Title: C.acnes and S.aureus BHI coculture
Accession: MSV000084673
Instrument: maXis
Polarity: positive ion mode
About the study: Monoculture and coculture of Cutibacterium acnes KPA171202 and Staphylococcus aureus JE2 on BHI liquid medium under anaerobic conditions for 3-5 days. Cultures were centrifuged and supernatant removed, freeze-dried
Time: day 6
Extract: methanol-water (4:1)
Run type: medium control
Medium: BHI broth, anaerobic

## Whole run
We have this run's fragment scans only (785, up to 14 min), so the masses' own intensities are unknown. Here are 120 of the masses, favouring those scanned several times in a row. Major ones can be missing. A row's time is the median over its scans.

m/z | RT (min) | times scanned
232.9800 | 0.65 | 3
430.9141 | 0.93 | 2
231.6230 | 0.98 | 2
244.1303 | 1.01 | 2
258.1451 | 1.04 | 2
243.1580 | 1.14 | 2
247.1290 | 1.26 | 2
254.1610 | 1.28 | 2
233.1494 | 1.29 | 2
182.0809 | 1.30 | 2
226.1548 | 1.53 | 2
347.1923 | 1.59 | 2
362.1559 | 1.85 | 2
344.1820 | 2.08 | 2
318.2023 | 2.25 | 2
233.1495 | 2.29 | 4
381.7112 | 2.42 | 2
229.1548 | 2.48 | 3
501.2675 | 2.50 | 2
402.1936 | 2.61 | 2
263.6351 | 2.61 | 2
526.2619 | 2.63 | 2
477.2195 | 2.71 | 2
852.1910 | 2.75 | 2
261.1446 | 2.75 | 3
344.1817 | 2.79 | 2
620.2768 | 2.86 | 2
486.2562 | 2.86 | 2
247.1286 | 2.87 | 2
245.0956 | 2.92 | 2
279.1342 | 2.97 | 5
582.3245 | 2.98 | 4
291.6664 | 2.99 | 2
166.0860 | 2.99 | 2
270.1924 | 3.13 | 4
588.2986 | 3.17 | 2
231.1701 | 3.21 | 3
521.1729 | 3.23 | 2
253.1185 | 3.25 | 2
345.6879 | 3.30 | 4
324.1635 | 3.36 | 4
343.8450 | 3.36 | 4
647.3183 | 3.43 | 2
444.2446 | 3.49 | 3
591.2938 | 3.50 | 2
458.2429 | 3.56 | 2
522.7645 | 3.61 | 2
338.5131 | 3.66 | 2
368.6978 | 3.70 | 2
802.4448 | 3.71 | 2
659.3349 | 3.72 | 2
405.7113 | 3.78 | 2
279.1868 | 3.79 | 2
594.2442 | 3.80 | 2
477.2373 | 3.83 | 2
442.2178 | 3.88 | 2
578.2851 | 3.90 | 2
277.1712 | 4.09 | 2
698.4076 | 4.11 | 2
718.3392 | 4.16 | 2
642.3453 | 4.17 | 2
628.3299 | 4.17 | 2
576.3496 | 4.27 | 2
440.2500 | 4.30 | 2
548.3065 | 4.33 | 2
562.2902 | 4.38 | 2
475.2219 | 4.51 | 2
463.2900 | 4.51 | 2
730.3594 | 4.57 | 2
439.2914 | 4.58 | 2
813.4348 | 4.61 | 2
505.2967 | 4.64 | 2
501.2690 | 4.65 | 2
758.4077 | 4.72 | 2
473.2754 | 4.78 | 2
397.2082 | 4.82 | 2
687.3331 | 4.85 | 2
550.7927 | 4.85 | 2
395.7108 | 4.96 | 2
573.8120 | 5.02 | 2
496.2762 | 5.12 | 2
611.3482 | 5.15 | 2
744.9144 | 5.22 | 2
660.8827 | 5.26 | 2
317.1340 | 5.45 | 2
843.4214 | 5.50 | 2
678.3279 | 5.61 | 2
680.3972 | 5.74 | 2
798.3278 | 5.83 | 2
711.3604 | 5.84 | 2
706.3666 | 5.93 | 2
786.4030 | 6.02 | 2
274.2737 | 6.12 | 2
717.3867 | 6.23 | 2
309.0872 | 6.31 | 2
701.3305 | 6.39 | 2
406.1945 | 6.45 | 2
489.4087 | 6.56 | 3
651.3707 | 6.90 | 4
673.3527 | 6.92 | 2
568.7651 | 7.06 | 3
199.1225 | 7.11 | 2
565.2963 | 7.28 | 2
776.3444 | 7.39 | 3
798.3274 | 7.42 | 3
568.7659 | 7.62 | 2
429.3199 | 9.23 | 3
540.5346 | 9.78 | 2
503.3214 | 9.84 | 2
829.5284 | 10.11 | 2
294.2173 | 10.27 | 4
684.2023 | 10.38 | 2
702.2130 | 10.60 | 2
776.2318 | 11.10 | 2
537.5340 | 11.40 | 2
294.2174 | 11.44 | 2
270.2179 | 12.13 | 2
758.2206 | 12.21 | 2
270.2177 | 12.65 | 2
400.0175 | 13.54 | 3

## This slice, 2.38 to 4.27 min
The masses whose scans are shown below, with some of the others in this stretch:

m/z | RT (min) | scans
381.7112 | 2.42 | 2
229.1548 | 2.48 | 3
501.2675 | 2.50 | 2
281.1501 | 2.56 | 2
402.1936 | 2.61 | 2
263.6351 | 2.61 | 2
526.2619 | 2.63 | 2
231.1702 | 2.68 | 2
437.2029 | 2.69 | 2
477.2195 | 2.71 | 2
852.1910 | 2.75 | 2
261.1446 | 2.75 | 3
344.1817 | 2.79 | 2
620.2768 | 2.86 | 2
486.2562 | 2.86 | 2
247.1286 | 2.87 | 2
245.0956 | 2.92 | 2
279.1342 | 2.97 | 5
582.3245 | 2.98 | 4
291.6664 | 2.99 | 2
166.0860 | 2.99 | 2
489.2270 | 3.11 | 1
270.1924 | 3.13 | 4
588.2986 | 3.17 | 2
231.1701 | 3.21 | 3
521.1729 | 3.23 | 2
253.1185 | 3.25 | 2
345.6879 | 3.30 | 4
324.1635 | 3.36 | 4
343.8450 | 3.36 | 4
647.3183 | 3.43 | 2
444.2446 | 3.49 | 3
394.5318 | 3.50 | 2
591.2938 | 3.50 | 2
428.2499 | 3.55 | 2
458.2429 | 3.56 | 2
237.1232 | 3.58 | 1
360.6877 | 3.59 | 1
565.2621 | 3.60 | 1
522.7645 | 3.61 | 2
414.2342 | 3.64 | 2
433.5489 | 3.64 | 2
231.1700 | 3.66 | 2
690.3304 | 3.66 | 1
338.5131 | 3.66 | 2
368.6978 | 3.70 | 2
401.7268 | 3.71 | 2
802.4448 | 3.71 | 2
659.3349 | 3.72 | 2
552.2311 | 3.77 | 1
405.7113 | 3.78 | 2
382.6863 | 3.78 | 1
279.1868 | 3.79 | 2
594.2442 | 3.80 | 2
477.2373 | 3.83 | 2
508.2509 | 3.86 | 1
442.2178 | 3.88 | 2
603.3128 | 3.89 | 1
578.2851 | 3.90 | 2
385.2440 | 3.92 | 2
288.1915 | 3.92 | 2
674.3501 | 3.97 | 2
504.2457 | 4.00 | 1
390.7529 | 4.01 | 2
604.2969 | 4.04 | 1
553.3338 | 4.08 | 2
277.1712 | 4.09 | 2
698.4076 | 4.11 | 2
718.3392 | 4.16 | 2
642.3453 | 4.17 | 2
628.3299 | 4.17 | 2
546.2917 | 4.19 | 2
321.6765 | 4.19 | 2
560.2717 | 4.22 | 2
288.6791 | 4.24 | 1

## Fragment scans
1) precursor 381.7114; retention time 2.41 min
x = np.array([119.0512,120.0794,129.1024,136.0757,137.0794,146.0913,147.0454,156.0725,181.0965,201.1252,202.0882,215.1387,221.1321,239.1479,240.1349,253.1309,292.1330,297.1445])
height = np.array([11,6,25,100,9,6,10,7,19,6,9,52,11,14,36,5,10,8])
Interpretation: Small ions: 146.0913 C5H12N3O2+, 136.0757 C8H10NO+, 129.1024 C6H13N2O+. No confident formula. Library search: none.

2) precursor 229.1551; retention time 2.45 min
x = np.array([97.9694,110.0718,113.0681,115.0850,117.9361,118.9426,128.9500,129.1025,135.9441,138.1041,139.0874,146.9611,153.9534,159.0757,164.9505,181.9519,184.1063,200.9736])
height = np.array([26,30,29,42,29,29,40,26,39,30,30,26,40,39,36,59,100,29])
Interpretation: Composition C11H21N2O3+; not identified further. Possibly formed in the source. Some main peaks are unassigned, so the spectrum may be mixed.

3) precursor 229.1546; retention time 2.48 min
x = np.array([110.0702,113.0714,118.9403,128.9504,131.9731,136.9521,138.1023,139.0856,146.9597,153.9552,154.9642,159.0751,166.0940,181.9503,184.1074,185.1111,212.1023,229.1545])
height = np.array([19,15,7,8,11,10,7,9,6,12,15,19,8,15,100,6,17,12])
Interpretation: Composition C11H21N2O3+; not identified further. Possibly formed in the source. Some main peaks are unassigned, so the spectrum may be mixed.

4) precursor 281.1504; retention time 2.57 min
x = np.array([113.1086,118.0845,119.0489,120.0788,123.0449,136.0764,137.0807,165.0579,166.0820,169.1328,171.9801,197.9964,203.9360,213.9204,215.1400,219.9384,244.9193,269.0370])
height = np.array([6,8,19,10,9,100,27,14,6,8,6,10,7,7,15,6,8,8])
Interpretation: Composition C14H21N2O4+; not identified further. This scan alone may not settle the call.

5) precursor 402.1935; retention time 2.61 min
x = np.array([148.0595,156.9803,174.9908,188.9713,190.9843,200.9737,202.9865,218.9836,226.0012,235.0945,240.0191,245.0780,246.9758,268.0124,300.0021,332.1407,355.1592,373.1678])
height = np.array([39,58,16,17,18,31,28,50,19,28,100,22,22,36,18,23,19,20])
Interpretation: No confident formula. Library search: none.

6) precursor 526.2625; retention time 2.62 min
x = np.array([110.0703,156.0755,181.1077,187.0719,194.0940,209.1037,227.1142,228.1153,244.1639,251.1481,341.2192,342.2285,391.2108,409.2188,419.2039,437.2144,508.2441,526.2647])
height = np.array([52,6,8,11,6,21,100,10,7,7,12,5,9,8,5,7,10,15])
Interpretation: [M+H]+ of C22H35N7O8; a weak lead is CC(C)CC(NC(=O)CNC(=O)C(N)CCC(=O)O)C(=O)NC(Cc1cnc[nH]1)C(=O)NC(C)C(=O)O or something close to it. Likely class: Polypeptides.
Peaks: 110.0703: C5H8N3+; 156.0755: C6H10N3O2+; 181.1077: C8H13N4O+; 187.0719: C8H7N6+; 209.1037: C11H15NO3+•; 227.1142: C11H17NO4+•; 244.1639: C11H22N3O3+; 526.2647: precursor
Chance of each structure for C22H35N7O8 [M+H]+: CC(C)CC(NC(=O)CNC(=O)C(N)CCC(=O)O)C(=O)NC(Cc1cnc[nH]1)C(=O)NC(C)C(=O)O 24%; CCC(C)C(NC(=O)CNC(=O)C(N)CCC(=O)O)C(=O)NC(Cc1cnc[nH]1)C(=O)NC(C)C(=O)O (in silico) 3%; not listed 73%

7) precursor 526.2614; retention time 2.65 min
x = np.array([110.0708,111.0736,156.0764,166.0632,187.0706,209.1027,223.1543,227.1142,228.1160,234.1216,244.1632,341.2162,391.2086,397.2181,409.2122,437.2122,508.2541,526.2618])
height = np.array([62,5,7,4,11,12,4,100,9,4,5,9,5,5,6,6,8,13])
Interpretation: [M+H]+ of C22H35N7O8; a weak lead is CC(C)CC(NC(=O)CNC(=O)C(N)CCC(=O)O)C(=O)NC(Cc1cnc[nH]1)C(=O)NC(C)C(=O)O or something close to it. Likely class: Polypeptides.
Peaks: 110.0708: C5H8N3+; 156.0764: C6H10N3O2+; 187.0706: C7H11N2O4+; 209.1027: C9H13N4O2+; 227.1142: C11H17NO4+•; 397.2181: C17H29N6O5+; 437.2122: C19H29N6O6+ loss of C3H7NO2; 526.2618: precursor
Chance of each structure for C22H35N7O8 [M+H]+: CC(C)CC(NC(=O)CNC(=O)C(N)CCC(=O)O)C(=O)NC(Cc1cnc[nH]1)C(=O)NC(C)C(=O)O 24%; CCC(C)C(NC(=O)CNC(=O)C(N)CCC(=O)O)C(=O)NC(Cc1cnc[nH]1)C(=O)NC(C)C(=O)O (in silico) 3%; not listed 73%

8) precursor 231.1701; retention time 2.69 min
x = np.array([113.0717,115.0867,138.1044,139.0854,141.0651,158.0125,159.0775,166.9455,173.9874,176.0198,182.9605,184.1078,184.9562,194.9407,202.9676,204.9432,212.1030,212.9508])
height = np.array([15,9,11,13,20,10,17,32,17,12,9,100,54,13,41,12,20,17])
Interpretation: Likely inorganic or metal-containing ion. This scan alone may not settle the call.

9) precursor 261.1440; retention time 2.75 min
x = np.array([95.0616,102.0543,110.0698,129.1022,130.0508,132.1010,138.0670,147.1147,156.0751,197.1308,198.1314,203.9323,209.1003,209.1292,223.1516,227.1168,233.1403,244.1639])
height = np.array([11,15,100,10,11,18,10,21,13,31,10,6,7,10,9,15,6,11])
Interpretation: Tentative composition C11H21N2O5+. The call may need more than this one scan.

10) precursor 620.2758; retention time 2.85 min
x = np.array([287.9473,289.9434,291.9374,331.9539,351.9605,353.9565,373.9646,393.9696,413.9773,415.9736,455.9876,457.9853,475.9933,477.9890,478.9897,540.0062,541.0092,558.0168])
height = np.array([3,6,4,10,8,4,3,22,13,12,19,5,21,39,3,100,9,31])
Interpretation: Composition C25H42N5O13+; not identified further. This scan alone may not settle the call. Some main peaks are unassigned, so the spectrum may be mixed.

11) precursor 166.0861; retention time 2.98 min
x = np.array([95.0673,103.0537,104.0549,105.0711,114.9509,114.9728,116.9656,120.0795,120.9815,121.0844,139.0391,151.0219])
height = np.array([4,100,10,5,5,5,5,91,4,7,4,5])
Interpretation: [M+H]+ of C9H11NO2, probably Phenylalanine, NC(Cc1ccccc1)C(=O)O.
Peaks: 103.0537: C8H7+ loss of CH5NO2; 120.0795: C8H10N+ phenylalanine immonium
Chance of each structure for C9H11NO2 [M+H]+: Phenylalanine, NC(Cc1ccccc1)C(=O)O 82%; not listed 18%

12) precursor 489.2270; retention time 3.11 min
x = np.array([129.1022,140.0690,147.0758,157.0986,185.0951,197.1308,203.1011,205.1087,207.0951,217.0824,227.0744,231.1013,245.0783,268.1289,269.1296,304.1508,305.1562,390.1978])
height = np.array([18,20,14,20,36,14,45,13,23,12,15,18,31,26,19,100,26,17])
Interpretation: Small ions: 147.0758 C5H11N2O3+, 129.1022 C6H13N2O+. No confident formula. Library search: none.

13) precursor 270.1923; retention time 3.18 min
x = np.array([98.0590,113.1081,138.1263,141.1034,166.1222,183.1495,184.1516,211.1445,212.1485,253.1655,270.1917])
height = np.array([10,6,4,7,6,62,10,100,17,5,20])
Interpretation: Tentative composition C12H24N5O2+. This scan alone may not settle the call.

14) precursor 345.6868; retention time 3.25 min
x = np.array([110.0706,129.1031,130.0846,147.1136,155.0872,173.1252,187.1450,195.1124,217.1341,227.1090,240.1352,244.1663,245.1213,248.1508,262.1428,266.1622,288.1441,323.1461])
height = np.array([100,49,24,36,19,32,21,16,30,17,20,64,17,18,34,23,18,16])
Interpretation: Small ions: 110.0706 C5H8N3+. No confident formula. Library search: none.

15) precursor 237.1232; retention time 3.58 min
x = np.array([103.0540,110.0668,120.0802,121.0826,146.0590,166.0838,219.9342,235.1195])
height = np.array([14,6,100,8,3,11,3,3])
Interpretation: Ion C12H17N2O3+, likely [M+H]+ of C12H16N2O3; structure open. Likely class: Carboxylic acids and derivatives. This scan alone may not settle the call.
Peaks: 103.0540: C8H7+; 120.0802: C8H10N+
Chance of each structure for C12H16N2O3 [M+H]+: 2-(ethylcarbamoylamino)-3-phenylpropanoic acid, CCNC(=O)NC(Cc1ccccc1)C(=O)O 13%; Ala-phe, CC(N)C(=O)NC(Cc1ccccc1)C(=O)O 10%; beta-Ala-Phe, NCCC(=O)NC(Cc1ccccc1)C(=O)O 4%; not listed 73%

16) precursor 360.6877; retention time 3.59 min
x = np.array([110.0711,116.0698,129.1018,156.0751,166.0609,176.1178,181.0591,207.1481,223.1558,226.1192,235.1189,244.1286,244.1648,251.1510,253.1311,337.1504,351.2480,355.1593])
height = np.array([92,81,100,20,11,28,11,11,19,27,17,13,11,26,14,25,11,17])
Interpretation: Small ions: 129.1018 C6H13N2O+, 116.0698 C5H10NO2+. No confident formula. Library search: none.

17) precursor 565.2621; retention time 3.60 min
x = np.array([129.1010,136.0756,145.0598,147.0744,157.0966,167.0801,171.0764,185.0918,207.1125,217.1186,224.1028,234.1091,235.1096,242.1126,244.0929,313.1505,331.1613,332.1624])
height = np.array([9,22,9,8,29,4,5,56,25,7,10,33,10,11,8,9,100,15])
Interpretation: Ion C25H37N6O9+, likely [M+H]+ of C25H36N6O9; structure open. Likely class: Polypeptides.
Peaks: 129.1010: C6H13N2O+; 136.0756: C8H10NO+; 145.0598: C5H9N2O3+; 157.0966: C7H13N2O2+; 167.0801: C8H11N2O2+; 171.0764: C7H11N2O3+; 185.0918: C8H13N2O3+; 207.1125: C11H15N2O2+; 217.1186: C10H13N6+; 224.1028: C10H14N3O3+; 242.1126: C10H16N3O4+
Chance of each structure for C25H36N6O9 [M+H]+: CC(N)C(=O)NC(Cc1ccc(O)cc1)C(=O)N1CCCC1C(=O)NC(CO)C(=O)NCC(=O)NC(C)C(=O)O (in silico) 11%; not listed 89%

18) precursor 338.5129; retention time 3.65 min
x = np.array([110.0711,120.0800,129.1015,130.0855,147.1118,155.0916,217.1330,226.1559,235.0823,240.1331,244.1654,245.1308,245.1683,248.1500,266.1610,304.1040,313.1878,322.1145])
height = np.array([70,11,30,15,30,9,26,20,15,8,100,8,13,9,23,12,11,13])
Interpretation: Small ions: 130.0855 C6H12NO2+, 129.1015 C6H13N2O+, 120.0800 C8H10N+. No confident formula. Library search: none.

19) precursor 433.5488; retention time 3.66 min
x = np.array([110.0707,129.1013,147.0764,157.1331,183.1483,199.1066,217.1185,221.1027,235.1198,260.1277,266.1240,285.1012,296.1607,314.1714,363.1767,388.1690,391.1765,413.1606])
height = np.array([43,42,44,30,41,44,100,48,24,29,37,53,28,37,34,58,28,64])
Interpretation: Small ions: 157.1331 C8H17N2O+, 110.0707 C5H8N3+. No confident formula. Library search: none.

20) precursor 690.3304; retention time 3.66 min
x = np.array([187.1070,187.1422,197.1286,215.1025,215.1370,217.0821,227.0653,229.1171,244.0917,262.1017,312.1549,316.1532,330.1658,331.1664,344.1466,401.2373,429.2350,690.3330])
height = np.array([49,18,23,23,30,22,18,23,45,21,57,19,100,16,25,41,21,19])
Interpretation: Ion C28H48N7O13+, likely [M+H]+ of C28H47N7O13; structure open.
Peaks: 187.1070: C8H15N2O3+; 217.0821: C9H9N6O+; 227.0653: C9H11N2O5+; 229.1171: C10H17N2O4+; 244.0917: C9H14N3O5+; 262.1017: C9H16N3O6+

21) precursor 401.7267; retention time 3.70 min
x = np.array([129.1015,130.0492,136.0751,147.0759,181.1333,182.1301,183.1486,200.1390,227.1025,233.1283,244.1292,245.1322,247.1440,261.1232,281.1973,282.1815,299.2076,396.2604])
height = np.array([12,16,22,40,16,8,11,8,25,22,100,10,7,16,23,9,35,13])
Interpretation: Small ions: 147.0759 C5H11N2O3+, 136.0751 C8H10NO+, 130.0492 C5H8NO3+, 129.1015 C6H13N2O+. No confident formula. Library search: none.

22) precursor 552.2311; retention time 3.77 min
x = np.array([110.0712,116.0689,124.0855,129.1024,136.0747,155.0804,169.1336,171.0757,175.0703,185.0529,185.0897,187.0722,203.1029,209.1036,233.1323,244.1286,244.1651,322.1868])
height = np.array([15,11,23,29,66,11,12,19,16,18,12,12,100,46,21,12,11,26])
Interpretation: Tentative composition C24H34N5O10+. This scan alone may not settle the call.
Peaks: 110.0712: C5H8N3+; 124.0855: C6H10N3+; 129.1024: C6H13N2O+; 136.0747: C8H10NO+; 155.0804: C7H11N2O2+; 169.1336: C9H17N2O+; 171.0757: C7H11N2O3+; 175.0703: C6H11N2O4+; 185.0897: C6H11N5O2+•; 187.0722: C10H9N3O+•; 209.1036: C11H15NO3+•; 233.1323: C18H17+; 244.1286: C10H18N3O4+; 244.1651: C11H22N3O3+; 322.1868: C15H24N5O3+
Chance of each structure for C24H33N5O10 [M+H]+: CC(NC(=O)C(N)CC(=O)O)C(=O)NC(Cc1ccc(O)cc1)C(=O)N1CCCC1C(=O)NC(CO)C(=O)O 34%; not listed 66%

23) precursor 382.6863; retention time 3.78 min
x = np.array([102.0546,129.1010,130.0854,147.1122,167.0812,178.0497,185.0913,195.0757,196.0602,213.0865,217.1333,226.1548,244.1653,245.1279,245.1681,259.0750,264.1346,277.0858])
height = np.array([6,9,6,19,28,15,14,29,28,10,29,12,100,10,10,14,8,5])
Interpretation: Small ions: 167.0812 C8H11N2O2+, 147.1122 C6H15N2O2+, 102.0546 C4H8NO2+. No confident formula. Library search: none.

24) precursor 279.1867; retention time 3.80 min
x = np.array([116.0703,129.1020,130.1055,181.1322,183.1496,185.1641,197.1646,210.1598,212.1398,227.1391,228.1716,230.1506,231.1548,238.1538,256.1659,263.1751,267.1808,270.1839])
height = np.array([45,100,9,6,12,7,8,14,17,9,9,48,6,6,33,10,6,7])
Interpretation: No confident formula. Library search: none.

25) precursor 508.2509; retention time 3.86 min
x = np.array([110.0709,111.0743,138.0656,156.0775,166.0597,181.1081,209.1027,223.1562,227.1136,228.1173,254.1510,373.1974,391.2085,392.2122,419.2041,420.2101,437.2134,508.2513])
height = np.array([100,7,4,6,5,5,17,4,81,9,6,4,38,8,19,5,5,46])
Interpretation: Ion C22H34N7O7+, likely [M+H]+ of C22H33N7O7; structure open. Likely class: Polypeptides.
Peaks: 110.0709: C5H8N3+; 166.0597: C7H8N3O2+; 181.1081: C8H13N4O+; 209.1027: C9H13N4O2+; 227.1136: C9H15N4O3+; 437.2134: C19H29N6O6+ loss of C3H5NO; 508.2513: precursor

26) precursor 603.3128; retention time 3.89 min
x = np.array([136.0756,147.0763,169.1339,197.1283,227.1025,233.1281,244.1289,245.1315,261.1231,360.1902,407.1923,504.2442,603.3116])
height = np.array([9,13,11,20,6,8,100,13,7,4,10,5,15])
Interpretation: Likely CC(C)C(N)C(=O)N1CCCC1C(=O)NC(Cc1ccc(O)cc1)C(=O)N1CCCC1C(=O)NC(CCC(N)=O)C(=O)O or a close isomer (C29H42N6O8, [M+H]+). Likely class: Polypeptides.
Peaks: 136.0756: C8H10NO+; 147.0763: C5H11N2O3+; 197.1283: C10H17N2O2+; 233.1281: C13H17N2O2+; 244.1289: C10H18N3O4+; 261.1231: C14H17N2O3+; 504.2442: C24H34N5O7+ loss of C5H9NO; 603.3116: precursor

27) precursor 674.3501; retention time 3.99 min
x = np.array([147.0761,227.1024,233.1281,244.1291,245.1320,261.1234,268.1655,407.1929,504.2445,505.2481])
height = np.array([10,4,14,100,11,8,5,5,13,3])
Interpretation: [M+H]+ of C32H47N7O9; a weak lead is CC(N)C(=O)NC(C(=O)N1CCCC1C(=O)NC(Cc1ccc(O)cc1)C(=O)N1CCCC1C(=O)NC(CCC(N)=O)C(=O)O)C(C)C or something close to it.
Peaks: 147.0761: C5H11N2O3+; 233.1281: C13H17N2O2+

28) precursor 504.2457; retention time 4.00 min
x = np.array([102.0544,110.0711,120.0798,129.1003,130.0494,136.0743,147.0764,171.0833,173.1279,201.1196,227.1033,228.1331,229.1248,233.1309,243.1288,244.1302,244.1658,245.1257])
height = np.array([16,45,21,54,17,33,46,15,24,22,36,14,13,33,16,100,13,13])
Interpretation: Ion C24H34N5O7+, likely [M+H]+ of C24H33N5O7; structure open.
Peaks: 102.0544: C4H8NO2+; 110.0711: C5H8N3+; 120.0798: C8H10N+; 130.0494: C5H8NO3+; 136.0743: C8H10NO+; 147.0764: C5H11N2O3+; 173.1279: C8H17N2O2+; 227.1033: C13H13N3O+•; 228.1331: C10H18N3O3+; 233.1309: C18H17+; 243.1288: C6H19N4O6+
Chance of each structure for C24H33N5O7 [M+H]+: NC(=O)CCC(NC(=O)C1CCCN1C(=O)C(Cc1ccc(O)cc1)NC(=O)C1CCCN1)C(=O)O (in silico) 18%; not listed 82%

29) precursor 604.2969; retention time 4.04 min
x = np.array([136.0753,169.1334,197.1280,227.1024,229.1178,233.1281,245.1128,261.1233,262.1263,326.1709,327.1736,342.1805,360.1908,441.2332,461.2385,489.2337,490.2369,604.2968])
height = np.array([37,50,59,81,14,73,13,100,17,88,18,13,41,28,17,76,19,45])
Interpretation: Likely beta-casochemotide-1, CC(C)C(NC(=O)C1CCCN1C(=O)C(N)Cc1ccc(O)cc1)C(=O)NC(CCC(=O)O)C(=O)N1CCCC1C(=O)O or a close isomer (C29H41N5O9, [M+H]+). Likely class: Polypeptides.
Peaks: 136.0753: C8H10NO+; 169.1334: C9H17N2O+; 197.1280: C10H17N2O2+; 227.1024: C10H15N2O4+; 229.1178: C10H17N2O4+; 233.1281: C13H17N2O2+; 245.1128: C10H17N2O5+; 261.1233: C14H17N2O3+; 342.1805: C19H24N3O3+; 360.1908: C19H26N3O4+; 441.2332: C20H33N4O7+; 461.2385: C23H33N4O6+; 604.2968: precursor

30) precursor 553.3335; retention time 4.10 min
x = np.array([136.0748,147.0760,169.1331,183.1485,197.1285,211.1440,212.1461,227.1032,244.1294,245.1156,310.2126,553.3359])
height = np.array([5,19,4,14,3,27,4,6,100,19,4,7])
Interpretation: [M+H]+ of C26H44N6O7; a weak lead is CC(C)CC(N)C(=O)N1CCCC1C(=O)NC(C(=O)N1CCCC1C(=O)NC(CCC(N)=O)C(=O)O)C(C)C or something close to it.
Peaks: 136.0748: C8H10NO+; 147.0760: C5H11N2O3+; 183.1485: C10H19N2O+; 211.1440: C11H19N2O2+; 227.1032: C11H11N6+; 245.1156: C15H17O3+; 553.3359: precursor

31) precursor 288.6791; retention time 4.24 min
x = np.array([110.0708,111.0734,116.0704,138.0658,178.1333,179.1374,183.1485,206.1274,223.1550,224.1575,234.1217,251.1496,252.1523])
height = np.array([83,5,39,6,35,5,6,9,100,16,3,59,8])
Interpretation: No confident formula. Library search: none.

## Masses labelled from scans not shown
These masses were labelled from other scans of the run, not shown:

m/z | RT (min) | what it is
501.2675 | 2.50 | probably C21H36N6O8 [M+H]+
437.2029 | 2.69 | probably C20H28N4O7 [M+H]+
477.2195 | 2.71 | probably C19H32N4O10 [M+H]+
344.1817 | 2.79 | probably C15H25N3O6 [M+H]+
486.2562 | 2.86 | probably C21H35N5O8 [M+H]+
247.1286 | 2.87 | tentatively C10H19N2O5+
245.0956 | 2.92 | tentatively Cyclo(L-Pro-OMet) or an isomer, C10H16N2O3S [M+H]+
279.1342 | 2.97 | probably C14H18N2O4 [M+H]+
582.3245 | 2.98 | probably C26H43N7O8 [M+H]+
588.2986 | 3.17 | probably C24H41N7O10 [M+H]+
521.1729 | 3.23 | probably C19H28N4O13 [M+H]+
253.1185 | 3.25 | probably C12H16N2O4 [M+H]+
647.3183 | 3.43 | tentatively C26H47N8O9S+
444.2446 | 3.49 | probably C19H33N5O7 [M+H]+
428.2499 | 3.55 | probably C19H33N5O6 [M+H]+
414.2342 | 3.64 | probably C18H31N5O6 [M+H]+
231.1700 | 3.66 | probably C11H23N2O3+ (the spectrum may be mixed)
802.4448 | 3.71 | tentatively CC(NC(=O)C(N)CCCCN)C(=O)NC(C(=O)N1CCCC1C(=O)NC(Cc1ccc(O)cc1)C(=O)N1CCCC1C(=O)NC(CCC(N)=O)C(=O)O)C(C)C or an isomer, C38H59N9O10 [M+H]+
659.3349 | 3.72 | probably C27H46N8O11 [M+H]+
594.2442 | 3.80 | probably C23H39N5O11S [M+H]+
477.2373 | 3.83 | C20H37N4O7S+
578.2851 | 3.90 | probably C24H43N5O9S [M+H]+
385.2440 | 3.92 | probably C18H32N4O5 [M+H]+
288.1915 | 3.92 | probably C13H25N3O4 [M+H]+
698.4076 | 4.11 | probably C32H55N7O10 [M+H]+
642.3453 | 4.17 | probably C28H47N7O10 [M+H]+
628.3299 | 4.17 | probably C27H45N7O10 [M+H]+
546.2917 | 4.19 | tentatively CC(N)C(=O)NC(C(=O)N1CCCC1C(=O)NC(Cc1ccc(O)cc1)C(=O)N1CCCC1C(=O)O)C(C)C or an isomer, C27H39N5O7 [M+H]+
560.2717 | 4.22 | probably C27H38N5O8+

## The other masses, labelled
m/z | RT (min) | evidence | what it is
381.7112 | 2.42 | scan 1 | no label
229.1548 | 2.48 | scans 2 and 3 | probably C11H21N2O3+ (the spectrum may be mixed)
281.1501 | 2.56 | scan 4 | probably C14H21N2O4+
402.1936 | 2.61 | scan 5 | no label
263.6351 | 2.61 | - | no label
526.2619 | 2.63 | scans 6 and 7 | tentatively CC(C)CC(NC(=O)CNC(=O)C(N)CCC(=O)O)C(=O)NC(Cc1cnc[nH]1)C(=O)NC(C)C(=O)O or an isomer, C22H35N7O8 [M+H]+
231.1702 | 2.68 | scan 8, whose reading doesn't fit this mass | no label
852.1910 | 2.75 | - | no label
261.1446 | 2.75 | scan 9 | tentatively C11H21N2O5+
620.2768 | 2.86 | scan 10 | probably C25H42N5O13+ (the spectrum may be mixed)
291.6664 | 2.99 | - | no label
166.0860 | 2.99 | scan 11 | likely Phenylalanine, C9H11NO2 [M+H]+
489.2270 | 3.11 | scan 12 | no label
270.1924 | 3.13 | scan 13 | tentatively C12H24N5O2+
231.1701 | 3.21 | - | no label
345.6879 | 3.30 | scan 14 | no label
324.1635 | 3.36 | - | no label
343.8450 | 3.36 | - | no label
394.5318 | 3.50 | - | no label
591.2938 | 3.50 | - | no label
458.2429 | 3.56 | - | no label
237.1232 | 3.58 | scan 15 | probably C12H16N2O3 [M+H]+
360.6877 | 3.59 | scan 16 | no label
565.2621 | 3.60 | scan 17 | probably C25H36N6O9 [M+H]+
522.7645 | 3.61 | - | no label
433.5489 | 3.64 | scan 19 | no label
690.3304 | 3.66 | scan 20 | probably C28H47N7O13 [M+H]+
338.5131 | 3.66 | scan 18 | no label
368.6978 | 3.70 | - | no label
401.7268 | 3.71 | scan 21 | no label
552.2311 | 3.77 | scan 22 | tentatively C24H34N5O10+
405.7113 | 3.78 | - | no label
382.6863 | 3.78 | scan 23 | no label
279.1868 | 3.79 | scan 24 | no label
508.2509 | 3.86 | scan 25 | probably C22H33N7O7 [M+H]+
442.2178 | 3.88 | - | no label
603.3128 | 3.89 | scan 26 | likely CC(C)C(N)C(=O)N1CCCC1C(=O)NC(Cc1ccc(O)cc1)C(=O)N1CCCC1C(=O)NC(CCC(N)=O)C(=O)O or an isomer, C29H42N6O8 [M+H]+
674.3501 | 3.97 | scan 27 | tentatively CC(N)C(=O)NC(C(=O)N1CCCC1C(=O)NC(Cc1ccc(O)cc1)C(=O)N1CCCC1C(=O)NC(CCC(N)=O)C(=O)O)C(C)C or an isomer, C32H47N7O9 [M+H]+
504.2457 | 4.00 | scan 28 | probably C24H33N5O7 [M+H]+
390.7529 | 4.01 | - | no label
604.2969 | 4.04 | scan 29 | likely beta-casochemotide-1 or an isomer, C29H41N5O9 [M+H]+
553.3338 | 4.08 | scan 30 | tentatively CC(C)CC(N)C(=O)N1CCCC1C(=O)NC(C(=O)N1CCCC1C(=O)NC(CCC(N)=O)C(=O)O)C(C)C or an isomer, C26H44N6O7 [M+H]+
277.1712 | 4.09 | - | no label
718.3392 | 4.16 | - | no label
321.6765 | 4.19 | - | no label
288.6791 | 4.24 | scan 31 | no label